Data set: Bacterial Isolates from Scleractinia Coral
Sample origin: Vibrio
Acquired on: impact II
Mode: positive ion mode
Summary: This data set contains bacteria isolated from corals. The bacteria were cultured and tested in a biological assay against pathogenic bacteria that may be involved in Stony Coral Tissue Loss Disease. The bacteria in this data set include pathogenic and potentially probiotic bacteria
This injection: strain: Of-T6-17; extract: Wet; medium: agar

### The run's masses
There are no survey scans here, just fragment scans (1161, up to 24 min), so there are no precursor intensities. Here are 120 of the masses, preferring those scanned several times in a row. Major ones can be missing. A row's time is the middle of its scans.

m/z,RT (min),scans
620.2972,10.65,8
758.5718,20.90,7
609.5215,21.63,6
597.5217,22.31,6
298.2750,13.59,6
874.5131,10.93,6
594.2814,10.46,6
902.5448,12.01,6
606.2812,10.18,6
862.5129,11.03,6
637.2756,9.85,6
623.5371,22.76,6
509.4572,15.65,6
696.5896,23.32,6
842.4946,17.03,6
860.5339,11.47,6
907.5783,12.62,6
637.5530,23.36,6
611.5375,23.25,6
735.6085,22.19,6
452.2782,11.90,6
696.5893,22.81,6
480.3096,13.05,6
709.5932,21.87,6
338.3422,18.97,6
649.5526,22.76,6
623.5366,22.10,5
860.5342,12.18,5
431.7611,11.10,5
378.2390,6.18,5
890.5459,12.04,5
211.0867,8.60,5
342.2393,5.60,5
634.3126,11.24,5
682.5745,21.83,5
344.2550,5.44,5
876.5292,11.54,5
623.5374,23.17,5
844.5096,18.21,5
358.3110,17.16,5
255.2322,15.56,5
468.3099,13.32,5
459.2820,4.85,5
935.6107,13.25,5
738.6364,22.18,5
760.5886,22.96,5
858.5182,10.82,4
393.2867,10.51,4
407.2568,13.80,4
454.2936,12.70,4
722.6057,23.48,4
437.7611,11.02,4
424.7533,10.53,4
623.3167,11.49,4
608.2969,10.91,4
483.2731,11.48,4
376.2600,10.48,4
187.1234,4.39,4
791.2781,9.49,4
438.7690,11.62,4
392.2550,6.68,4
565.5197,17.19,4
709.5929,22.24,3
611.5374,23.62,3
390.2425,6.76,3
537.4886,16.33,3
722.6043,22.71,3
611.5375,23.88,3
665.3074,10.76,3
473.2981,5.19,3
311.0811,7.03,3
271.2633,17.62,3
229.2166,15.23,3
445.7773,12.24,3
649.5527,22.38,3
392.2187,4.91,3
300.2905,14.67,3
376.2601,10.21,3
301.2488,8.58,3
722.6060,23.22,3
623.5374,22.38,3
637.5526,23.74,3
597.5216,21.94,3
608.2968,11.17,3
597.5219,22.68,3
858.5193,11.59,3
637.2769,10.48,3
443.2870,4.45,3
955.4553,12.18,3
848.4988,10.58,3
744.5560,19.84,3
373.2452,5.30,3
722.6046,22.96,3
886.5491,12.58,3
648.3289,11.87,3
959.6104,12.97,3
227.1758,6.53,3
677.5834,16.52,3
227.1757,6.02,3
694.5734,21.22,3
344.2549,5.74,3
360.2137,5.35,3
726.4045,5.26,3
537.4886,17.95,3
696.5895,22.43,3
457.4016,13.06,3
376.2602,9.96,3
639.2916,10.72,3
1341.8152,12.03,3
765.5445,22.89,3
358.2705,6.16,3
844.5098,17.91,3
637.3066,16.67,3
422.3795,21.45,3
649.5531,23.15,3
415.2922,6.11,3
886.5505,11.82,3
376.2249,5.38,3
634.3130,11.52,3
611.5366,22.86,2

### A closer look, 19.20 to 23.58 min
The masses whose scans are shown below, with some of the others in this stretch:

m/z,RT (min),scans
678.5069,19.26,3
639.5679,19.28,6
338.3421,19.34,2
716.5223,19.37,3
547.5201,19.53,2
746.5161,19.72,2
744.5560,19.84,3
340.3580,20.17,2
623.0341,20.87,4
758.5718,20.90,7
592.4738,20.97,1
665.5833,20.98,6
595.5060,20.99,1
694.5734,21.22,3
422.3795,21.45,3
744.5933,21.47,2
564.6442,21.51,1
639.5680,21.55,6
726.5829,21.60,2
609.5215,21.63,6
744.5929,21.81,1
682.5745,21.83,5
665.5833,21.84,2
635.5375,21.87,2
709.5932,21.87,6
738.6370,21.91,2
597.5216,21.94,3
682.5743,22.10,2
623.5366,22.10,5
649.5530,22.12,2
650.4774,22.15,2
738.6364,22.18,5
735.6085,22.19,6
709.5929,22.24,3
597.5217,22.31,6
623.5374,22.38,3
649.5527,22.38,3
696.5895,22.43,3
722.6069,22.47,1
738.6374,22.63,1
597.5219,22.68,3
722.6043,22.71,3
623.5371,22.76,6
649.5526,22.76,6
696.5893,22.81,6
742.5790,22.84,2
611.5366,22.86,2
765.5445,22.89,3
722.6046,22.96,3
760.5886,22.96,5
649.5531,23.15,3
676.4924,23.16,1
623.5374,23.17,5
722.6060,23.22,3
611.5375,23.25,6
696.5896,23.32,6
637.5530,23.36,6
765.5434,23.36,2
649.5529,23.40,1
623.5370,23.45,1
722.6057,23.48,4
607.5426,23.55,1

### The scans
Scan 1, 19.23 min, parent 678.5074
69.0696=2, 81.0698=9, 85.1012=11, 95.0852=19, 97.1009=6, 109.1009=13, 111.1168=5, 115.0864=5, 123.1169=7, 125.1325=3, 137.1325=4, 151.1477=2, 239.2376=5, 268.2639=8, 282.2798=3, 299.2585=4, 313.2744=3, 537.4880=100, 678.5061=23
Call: Fragments are those of a phosphatidylethanolamine. Mass fits PE 31:0, C36H72NO8P, as [M+H]+.
Peak assignments: 81.0698: C6H9+; 85.1012: C6H13+; 95.0852: C7H11+; 97.1009: C7H13+; 109.1009: C8H13+; 111.1168: C8H15+; 123.1169: C9H15+; 239.2376: C16H31O+; 268.2639: C17H34NO+; 299.2585: C18H35O3+; 537.4880: C34H65O4+; 678.5061: precursor

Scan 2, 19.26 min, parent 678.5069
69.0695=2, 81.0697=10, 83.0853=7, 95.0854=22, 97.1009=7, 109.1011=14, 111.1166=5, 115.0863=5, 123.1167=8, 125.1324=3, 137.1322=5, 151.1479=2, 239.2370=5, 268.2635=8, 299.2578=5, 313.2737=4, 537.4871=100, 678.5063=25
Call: Level 3: PE 31:0 | C36H72NO8P | [M+H]+. Sum composition; the individual chains are not resolved.
Peak assignments: 81.0697: C6H9+; 83.0853: C6H11+; 95.0854: C7H11+; 97.1009: C7H13+; 109.1011: C8H13+; 111.1166: C8H15+; 123.1167: C9H15+; 137.1322: C10H17+; 239.2370: C16H31O+; 268.2635: C17H34NO+; 299.2578: C18H35O3+; 313.2737: C19H37O3+; 537.4871: C34H65O4+; 678.5063: precursor

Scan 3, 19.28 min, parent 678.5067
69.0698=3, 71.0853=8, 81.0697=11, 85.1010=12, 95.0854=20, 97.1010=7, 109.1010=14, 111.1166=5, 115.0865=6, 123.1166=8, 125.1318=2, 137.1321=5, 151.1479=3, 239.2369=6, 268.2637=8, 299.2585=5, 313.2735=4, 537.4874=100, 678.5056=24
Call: PE 31:0, C36H72NO8P, [M+H]+; phosphatidylethanolamine by its class-specific fragments. Only the total of carbons and double bonds is known.
Peak assignments: 71.0853: C5H11+; 81.0697: C6H9+; 85.1010: C6H13+; 95.0854: C7H11+; 97.1010: C7H13+; 109.1010: C8H13+; 111.1166: C8H15+; 123.1166: C9H15+; 137.1321: C10H17+; 239.2369: C16H31O+; 268.2637: C17H34NO+; 299.2585: C18H35O3+; 537.4874: C34H65O4+; 678.5056: precursor

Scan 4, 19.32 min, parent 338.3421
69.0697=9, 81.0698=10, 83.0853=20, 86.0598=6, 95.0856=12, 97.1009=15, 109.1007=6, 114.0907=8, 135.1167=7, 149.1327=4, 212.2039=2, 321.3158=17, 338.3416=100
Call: Composition C22H44NO+; not identified further. Possibly formed in the source. Confidence 1.00.
Peak assignments: 69.0697: C5H9+; 81.0698: C6H9+; 83.0853: C6H11+; 86.0598: C4H8NO+; 95.0856: C7H11+; 97.1009: C7H13+; 109.1007: C8H13+; 114.0907: C6H12NO+; 135.1167: C10H15+; 149.1327: C11H17+; 321.3158: C22H41O+ (NH3 lost); 338.3416: precursor

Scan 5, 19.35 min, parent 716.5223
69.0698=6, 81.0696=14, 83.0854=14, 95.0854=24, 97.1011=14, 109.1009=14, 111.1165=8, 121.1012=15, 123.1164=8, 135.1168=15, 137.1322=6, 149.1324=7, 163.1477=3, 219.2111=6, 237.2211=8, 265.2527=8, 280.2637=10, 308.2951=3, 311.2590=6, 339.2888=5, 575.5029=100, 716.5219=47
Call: Level 3: PE 34:2 | C39H74NO8P | [M+H]+. Only the total of carbons and double bonds is known.
Peak assignments: 69.0698: C5H9+; 81.0696: C6H9+; 83.0854: C6H11+; 95.0854: C7H11+; 97.1011: C7H13+; 109.1009: C8H13+; 111.1165: C8H15+; 121.1012: C9H13+; 123.1164: C9H15+; 135.1168: C10H15+; 137.1322: C10H17+; 149.1324: C11H17+; 219.2111: C16H27+; 237.2211: C16H29O+; 265.2527: C18H33O+; 280.2637: C18H34NO+; 311.2590: C19H35O3+; 339.2888: C21H39O3+; 575.5029: C37H67O4+; 716.5219: precursor

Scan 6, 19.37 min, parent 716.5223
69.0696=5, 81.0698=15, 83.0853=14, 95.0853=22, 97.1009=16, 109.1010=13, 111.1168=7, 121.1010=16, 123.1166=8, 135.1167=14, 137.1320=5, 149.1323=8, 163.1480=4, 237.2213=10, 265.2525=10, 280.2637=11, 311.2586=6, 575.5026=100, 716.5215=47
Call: [M+H]+ of PE 34:2, C39H74NO8P (rule-based lipid annotation).
Peak assignments: 69.0696: C5H9+; 81.0698: C6H9+; 83.0853: C6H11+; 95.0853: C7H11+; 97.1009: C7H13+; 109.1010: C8H13+; 111.1168: C8H15+; 121.1010: C9H13+; 123.1166: C9H15+; 135.1167: C10H15+; 137.1320: C10H17+; 149.1323: C11H17+; 163.1480: C12H19+; 237.2213: C16H29O+; 265.2525: C18H33O+; 280.2637: C18H34NO+; 311.2586: C19H35O3+; 575.5026: C37H67O4+; 716.5215: precursor

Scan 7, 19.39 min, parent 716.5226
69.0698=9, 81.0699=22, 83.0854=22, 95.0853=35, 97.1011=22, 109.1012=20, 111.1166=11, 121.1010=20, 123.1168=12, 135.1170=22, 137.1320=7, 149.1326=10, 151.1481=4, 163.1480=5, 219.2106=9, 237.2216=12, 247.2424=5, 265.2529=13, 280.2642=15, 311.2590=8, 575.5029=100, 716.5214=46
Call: Level 3: PE 34:2 | C39H74NO8P | [M+H]+. Sum composition; the individual chains are not resolved.
Peak assignments: 69.0698: C5H9+; 81.0699: C6H9+; 83.0854: C6H11+; 95.0853: C7H11+; 97.1011: C7H13+; 109.1012: C8H13+; 111.1166: C8H15+; 121.1010: C9H13+; 123.1168: C9H15+; 135.1170: C10H15+; 137.1320: C10H17+; 149.1326: C11H17+; 163.1480: C12H19+; 219.2106: C16H27+; 237.2216: C16H29O+; 247.2424: C18H31+; 265.2529: C18H33O+; 280.2642: C18H34NO+; 575.5029: C37H67O4+; 716.5214: precursor

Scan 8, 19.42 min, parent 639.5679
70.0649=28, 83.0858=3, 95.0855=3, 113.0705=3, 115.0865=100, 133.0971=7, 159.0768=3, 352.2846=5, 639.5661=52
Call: Composition C38H75N2O5+; not identified further. Confidence 1.00. Class: Carboxylic acids and derivatives.
Peak assignments: 70.0649: C4H8N+; 115.0865: C5H11N2O+; 133.0971: C5H13N2O2+; 352.2846: C21H38NO3+; 639.5661: precursor

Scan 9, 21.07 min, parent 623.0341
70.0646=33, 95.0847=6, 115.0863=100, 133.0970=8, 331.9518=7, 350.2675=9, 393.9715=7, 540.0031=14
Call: Fragments with one fitting formula: 133.0970 C5H13N2O2+, 115.0863 C5H11N2O+, 70.0646 C4H8N+. Often a marker: 70.0646 (proline immonium); isomers are possible. No confident formula. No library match.

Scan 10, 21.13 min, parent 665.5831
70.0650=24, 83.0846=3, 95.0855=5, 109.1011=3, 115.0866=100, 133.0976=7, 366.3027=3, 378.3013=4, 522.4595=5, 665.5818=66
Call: [M+H]+ of C40H76N2O5; a weak lead is CCCCCCCCCC=CCCCCCCCCCC(=O)OC(CCCCCC)CCCCCCC(=O)NC(CCCN)C(=O)O or something close to it. Confidence 0.53. Class: Carboxylic acids and derivatives.
Peak assignments: 70.0650: C4H8N+; 95.0855: C7H11+; 115.0866: C5H11N2O+; 133.0976: C5H13N2O2+; 665.5818: precursor

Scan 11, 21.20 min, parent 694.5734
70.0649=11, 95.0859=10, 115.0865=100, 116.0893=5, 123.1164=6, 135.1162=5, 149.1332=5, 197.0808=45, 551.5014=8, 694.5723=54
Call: Fragments with one fitting formula: 135.1162 C10H15+, 123.1164 C9H15+, 115.0865 C5H11N2O+, 95.0859 C7H11+, 70.0649 C4H8N+. Ranked ion formulas (unconfirmed): C40H76N3O6+ 0.17. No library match.

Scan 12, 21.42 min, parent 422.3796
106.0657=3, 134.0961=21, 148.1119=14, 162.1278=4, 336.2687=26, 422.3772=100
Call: Likely formula C30H47N ([M+H]+, ion C30H48N+). Confidence 0.72.
Peak assignments: 106.0657: C7H8N+; 134.0961: C9H12N+; 148.1119: C10H14N+; 162.1278: C11H16N+; 336.2687: C24H34N+ (C6H14 lost); 422.3772: precursor

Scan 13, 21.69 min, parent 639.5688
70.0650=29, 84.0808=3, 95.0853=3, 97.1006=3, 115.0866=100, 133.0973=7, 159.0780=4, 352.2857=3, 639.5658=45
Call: Likely formula C38H74N2O5 ([M+H]+, ion C38H75N2O5+). Confidence 0.98.
Possible structures for C38H74N2O5 [M+H]+ (probability): CCCCCCCCCCCCCCCCC(=O)OC(CCCCCCCCCCCCC)CC(=O)NC(CCCN)C(=O)O (in silico) 8%; CCCCCCCCCCCCCCCCC(=O)OC(CCCCCCCC)CCCCCCC(=O)NC(CCCN)C(=O)O 3%; CC(C)CCCCCCCCCCCCCC(=O)OC(CCCCCCCCCCC(C)C)CC(=O)NC(CCCN)C(=O)O (in silico) 3%; other 86%
Peak assignments: 70.0650: C4H8N+; 115.0866: C5H11N2O+; 133.0973: C5H13N2O2+; 639.5658: precursor

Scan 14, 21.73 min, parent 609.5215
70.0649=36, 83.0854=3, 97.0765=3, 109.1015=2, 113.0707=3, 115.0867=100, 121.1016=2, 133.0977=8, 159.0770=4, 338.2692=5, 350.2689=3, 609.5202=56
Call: Likely formula C36H68N2O5 ([M+H]+, ion C36H69N2O5+). Confidence 0.97.
Possible structures for C36H68N2O5 [M+H]+ (probability): CCCCCCC=CCCCCCCCC(=O)OC(CCCCCCC)CCCCCCC(=O)NC(CCCN)C(=O)O 15%; CCCCCC=CCCCCCCCC(=O)OC(CCCCCCCC)CCCCCCC(=O)NC(CCCN)C(=O)O 4%; CCCCCCC=CCCCCCCCC(=O)OC(CCCCCCCCCCCC)CC(=O)NC(CCCN)C(=O)O (in silico) 4%; CCCCCCC=CCCCCCCCC(=O)OC(CCCCCCCC)CCCCCC(=O)NC(CCCN)C(=O)O (in silico) 3%; other 74%
Peak assignments: 70.0649: C4H8N+; 115.0867: C5H11N2O+; 133.0977: C5H13N2O2+; 159.0770: C6H11N2O3+; 338.2692: C20H36NO3+; 609.5202: precursor

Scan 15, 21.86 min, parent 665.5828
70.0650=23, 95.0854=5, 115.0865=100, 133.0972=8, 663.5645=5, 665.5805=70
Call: [M+H]+ of C40H76N2O5; a weak lead is CCCCCCCCCC=CCCCCCCCCCC(=O)OC(CCCCCC)CCCCCCC(=O)NC(CCCN)C(=O)O or something close to it. Confidence 0.53.
Peak assignments: 70.0650: C4H8N+; 95.0854: C7H11+; 115.0865: C5H11N2O+; 133.0972: C5H13N2O2+; 665.5805: precursor

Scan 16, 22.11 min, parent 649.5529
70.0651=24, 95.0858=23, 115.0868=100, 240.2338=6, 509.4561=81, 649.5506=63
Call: [M+H]+ of C39H72N2O5; a weak lead is CCCCCC=CCC=CCCCCCCCC(=O)OC(CCCCCCCC)CCCCCCC(=O)NC(CCCN)C(=O)O or something close to it. Confidence 0.51.
Peak assignments: 70.0651: C4H8N+; 95.0858: C7H11+; 115.0868: C5H11N2O+; 509.4561: C32H61O4+; 649.5506: precursor

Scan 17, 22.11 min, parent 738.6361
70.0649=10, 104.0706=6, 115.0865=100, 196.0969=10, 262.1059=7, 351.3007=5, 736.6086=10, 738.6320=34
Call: Fragments with one fitting formula: 115.0865 C5H11N2O+, 104.0706 C4H10NO2+, 70.0649 C4H8N+. No confident formula. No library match.

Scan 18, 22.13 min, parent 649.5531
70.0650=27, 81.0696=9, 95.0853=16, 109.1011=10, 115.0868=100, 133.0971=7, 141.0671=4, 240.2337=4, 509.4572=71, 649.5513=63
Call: Likely formula C39H72N2O5 ([M+H]+, ion C39H73N2O5+). Confidence 0.91.
Possible structures for C39H72N2O5 [M+H]+ (probability): CCCCCCC=CCCCCCCCC(=O)OC(C=CCCCCCCCC)CCCCCCC(=O)NC(CCCN)C(=O)O 6%; CCCCCC=CCC=CCCCCCCCC(=O)OC(CCCCCCCC)CCCCCCC(=O)NC(CCCN)C(=O)O 6%; other 88%
Peak assignments: 70.0650: C4H8N+; 81.0696: C6H9+; 95.0853: C7H11+; 109.1011: C8H13+; 115.0868: C5H11N2O+; 133.0971: C5H13N2O2+; 509.4572: C32H61O4+; 649.5513: precursor

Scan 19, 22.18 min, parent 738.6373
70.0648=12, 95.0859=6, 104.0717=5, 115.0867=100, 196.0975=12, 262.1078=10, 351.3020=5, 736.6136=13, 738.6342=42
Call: Fragments with one fitting formula: 115.0867 C5H11N2O+, 95.0859 C7H11+, 70.0648 C4H8N+. No confident formula. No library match.

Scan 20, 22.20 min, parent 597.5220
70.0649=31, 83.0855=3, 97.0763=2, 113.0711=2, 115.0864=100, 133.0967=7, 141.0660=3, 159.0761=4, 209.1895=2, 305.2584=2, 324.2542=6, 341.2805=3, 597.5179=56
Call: Likely formula C35H68N2O5 ([M+H]+, ion C35H69N2O5+). Confidence 0.99. Class: Carboxylic acids and derivatives.
Possible structures for C35H68N2O5 [M+H]+ (probability): CCCCCCCCCCCCCCCC(=O)OC(CCCCCCCCCCC)CC(=O)NC(CCCN)C(=O)O (in silico) 17%; CCCCCCCCCCCCCCCC(=O)OC(CCCCCC)CCCCCCC(=O)NC(CCCN)C(=O)O 13%; other 70%
Peak assignments: 70.0649: C4H8N+; 115.0864: C5H11N2O+; 133.0967: C5H13N2O2+; 324.2542: C19H34NO3+; 597.5179: precursor

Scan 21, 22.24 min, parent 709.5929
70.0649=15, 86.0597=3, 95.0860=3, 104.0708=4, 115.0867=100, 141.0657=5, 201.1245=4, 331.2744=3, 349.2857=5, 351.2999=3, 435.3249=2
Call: Fragments with one fitting formula: 141.0657 C6H9N2O2+, 115.0867 C5H11N2O+, 70.0649 C4H8N+. Ranked ion formulas (unconfirmed): C42H81N2O4S+ 0.11. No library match.

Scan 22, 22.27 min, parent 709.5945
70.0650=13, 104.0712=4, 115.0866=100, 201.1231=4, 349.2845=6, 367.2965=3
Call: Fragments with one fitting formula: 115.0866 C5H11N2O+, 70.0650 C4H8N+. Ranked ion formulas (unconfirmed): C38H81N2O9+ 0.15. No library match.

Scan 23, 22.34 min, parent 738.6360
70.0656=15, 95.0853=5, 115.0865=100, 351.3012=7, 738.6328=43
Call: Tentative composition C43H84N3O6+. This ion alone may not settle the call. Confidence 0.51.
Peak assignments: 70.0656: C4H8N+; 95.0853: C7H11+; 115.0865: C5H11N2O+; 351.3012: C21H39N2O2+; 738.6328: precursor

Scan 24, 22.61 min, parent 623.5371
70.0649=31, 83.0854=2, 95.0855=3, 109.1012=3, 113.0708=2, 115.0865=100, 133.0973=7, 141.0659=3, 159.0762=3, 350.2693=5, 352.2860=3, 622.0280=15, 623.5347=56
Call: Likely formula C37H70N2O5 ([M+H]+, ion C37H71N2O5+). Confidence 0.96.
Possible structures for C37H70N2O5 [M+H]+ (probability): CCCCCCC=CCCCCCCCC(=O)OC(CCCCCCCCCCCCC)CC(=O)NC(CCCN)C(=O)O (in silico) 12%; CCCCCCC=CCCCCCCCC(=O)OC(CCCCCCCC)CCCCCCC(=O)NC(CCCN)C(=O)O 10%; CCCCCCC=CCCCCCCCC(=O)OC(CCCCCCC)CCCCCCCC(=O)NC(CCCN)C(=O)O (in silico) 3%; other 75%
Peak assignments: 70.0649: C4H8N+; 115.0865: C5H11N2O+; 133.0973: C5H13N2O2+; 350.2693: C21H36NO3+; 623.5347: precursor

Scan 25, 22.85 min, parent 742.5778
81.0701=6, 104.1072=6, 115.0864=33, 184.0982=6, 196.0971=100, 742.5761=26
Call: Fragments with one fitting formula: 115.0864 C5H11N2O+, 104.1072 C5H14NO+, 81.0701 C6H9+. No confident formula. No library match.

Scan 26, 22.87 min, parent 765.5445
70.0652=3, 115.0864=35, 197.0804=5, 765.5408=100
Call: Tentative composition C42H79NaO8P+. This ion alone may not settle the call.

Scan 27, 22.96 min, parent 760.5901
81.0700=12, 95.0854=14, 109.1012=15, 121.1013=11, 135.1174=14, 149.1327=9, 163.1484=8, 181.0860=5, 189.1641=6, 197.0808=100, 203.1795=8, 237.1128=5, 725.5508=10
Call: Tentative composition C49H78NO5+. A better scan would help confirm this. Confidence 0.79.
Peak assignments: 81.0700: C6H9+; 95.0854: C7H11+; 109.1012: C8H13+; 121.1013: C9H13+; 135.1174: C10H15+; 149.1327: C11H17+; 163.1484: C12H19+; 181.0860: C10H13O3+; 189.1641: C14H21+; 197.0808: C10H13O4+; 203.1795: C15H23+; 237.1128: C13H17O4+; 725.5508: C49H73O4+ (H2O + NH3 lost)

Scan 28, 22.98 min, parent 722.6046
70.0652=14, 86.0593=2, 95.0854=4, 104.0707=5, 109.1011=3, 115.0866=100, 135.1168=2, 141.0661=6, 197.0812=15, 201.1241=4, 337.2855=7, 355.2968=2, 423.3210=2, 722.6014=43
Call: Fragments with one fitting formula: 141.0661 C6H9N2O2+, 115.0866 C5H11N2O+, 104.0707 C4H10NO2+, 70.0652 C4H8N+. Ranked ion formulas (unconfirmed): C42H80N3O6+ 0.17. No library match.

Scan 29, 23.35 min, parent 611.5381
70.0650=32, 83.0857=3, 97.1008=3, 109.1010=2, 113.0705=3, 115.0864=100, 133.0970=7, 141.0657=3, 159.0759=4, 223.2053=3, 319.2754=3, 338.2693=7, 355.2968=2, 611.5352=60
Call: Likely formula C36H70N2O5 ([M+H]+, ion C36H71N2O5+). Confidence 0.98.
Possible structures for C36H70N2O5 [M+H]+ (probability): CCCCCCCCCCCCCCCC(=O)OC(CCCCCCC)CCCCCCC(=O)NC(CCCN)C(=O)O 9%; CCCCCCCCCCCCCCCC(=O)OC(CCCCCCCCCCCC)CC(=O)NC(CCCN)C(=O)O (in silico) 6%; other 85%
Peak assignments: 70.0650: C4H8N+; 115.0864: C5H11N2O+; 133.0970: C5H13N2O2+; 159.0759: C6H11N2O3+; 338.2693: C20H36NO3+; 611.5352: precursor

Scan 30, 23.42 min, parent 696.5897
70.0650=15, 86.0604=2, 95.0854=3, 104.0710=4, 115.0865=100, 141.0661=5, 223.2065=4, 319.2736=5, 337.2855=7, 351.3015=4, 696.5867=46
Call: Tentative composition C40H78N3O6+. Confidence 0.64.
Peak assignments: 70.0650: C4H8N+; 104.0710: C4H10NO2+; 115.0865: C5H11N2O+; 141.0661: C6H9N2O2+; 319.2736: C20H35N2O+; 337.2855: C20H37N2O2+; 696.5867: precursor

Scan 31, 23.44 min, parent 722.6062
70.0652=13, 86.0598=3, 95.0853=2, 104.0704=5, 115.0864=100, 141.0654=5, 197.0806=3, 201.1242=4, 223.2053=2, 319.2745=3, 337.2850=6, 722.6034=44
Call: Fragments with one fitting formula: 141.0654 C6H9N2O2+, 115.0864 C5H11N2O+, 70.0652 C4H8N+. Ranked ion formulas (unconfirmed): C42H80N3O6+ 0.21. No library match.

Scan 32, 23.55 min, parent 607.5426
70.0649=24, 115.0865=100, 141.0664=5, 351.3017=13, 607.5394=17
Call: Composition C37H71N2O4+; not identified further. This ion alone may not settle the call. Confidence 0.93.
Peak assignments: 70.0649: C4H8N+; 115.0865: C5H11N2O+; 141.0664: C6H9N2O2+; 607.5394: precursor

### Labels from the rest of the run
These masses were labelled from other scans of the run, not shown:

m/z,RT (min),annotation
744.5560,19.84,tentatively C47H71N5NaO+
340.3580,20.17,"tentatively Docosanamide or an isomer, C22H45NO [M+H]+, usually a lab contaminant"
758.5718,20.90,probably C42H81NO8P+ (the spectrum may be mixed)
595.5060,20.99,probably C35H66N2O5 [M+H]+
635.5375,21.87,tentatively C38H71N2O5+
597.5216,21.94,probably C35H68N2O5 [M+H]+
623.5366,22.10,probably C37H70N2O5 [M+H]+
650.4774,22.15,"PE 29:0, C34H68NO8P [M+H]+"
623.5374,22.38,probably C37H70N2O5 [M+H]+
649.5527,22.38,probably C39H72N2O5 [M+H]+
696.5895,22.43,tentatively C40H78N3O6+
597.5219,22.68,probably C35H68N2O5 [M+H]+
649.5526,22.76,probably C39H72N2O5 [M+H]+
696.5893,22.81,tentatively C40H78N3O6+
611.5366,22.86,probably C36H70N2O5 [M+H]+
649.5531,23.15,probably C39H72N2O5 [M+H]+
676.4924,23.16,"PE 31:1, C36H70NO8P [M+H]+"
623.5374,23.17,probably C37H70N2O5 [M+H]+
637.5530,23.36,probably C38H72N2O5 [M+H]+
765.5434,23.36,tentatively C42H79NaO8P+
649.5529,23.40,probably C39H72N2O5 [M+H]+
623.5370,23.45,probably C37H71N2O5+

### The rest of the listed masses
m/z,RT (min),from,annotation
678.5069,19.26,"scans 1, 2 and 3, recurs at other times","PE 31:0, C36H72NO8P [M+H]+ (perhaps background, or a peak's tail)"
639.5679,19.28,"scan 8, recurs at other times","C38H75N2O5+ (perhaps background, or a peak's tail)"
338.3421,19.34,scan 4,C22H44NO+
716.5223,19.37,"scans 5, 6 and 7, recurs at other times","PE 34:2, C39H74NO8P [M+H]+ (perhaps background, or a peak's tail)"
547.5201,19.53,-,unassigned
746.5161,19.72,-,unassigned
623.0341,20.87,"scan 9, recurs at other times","unassigned (perhaps background, or a peak's tail)"
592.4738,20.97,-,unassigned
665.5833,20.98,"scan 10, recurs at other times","tentatively CCCCCCCCCC=CCCCCCCCCCC(=O)OC(CCCCCC)CCCCCCC(=O)NC(CCCN)C(=O)O or an isomer, C40H76N2O5 [M+H]+ (perhaps background, or a peak's tail)"
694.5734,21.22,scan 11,unassigned
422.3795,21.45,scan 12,probably C30H47N [M+H]+
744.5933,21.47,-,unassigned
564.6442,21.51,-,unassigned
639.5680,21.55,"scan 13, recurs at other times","probably C38H74N2O5 [M+H]+ (perhaps background, or a peak's tail)"
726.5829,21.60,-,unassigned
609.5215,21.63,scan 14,probably C36H68N2O5 [M+H]+
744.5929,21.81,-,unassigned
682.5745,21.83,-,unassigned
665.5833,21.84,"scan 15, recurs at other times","tentatively CCCCCCCCCC=CCCCCCCCCCC(=O)OC(CCCCCC)CCCCCCC(=O)NC(CCCN)C(=O)O or an isomer, C40H76N2O5 [M+H]+ (perhaps background, or a peak's tail)"
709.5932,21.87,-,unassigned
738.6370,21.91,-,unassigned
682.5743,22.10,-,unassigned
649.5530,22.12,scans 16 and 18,"tentatively CCCCCC=CCC=CCCCCCCCC(=O)OC(CCCCCCCC)CCCCCCC(=O)NC(CCCN)C(=O)O or an isomer, C39H72N2O5 [M+H]+"
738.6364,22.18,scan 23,tentatively C43H84N3O6+
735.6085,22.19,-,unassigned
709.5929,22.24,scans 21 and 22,unassigned
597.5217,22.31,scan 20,probably C35H68N2O5 [M+H]+
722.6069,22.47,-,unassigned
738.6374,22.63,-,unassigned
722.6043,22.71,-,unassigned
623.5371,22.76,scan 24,probably C37H70N2O5 [M+H]+
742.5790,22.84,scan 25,unassigned
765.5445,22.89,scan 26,tentatively C42H79NaO8P+
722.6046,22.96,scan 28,unassigned
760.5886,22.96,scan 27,tentatively C49H78NO5+
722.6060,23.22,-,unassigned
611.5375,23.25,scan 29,probably C36H70N2O5 [M+H]+
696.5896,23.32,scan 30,tentatively C40H78N3O6+
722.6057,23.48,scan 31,unassigned
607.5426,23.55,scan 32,probably C37H71N2O4+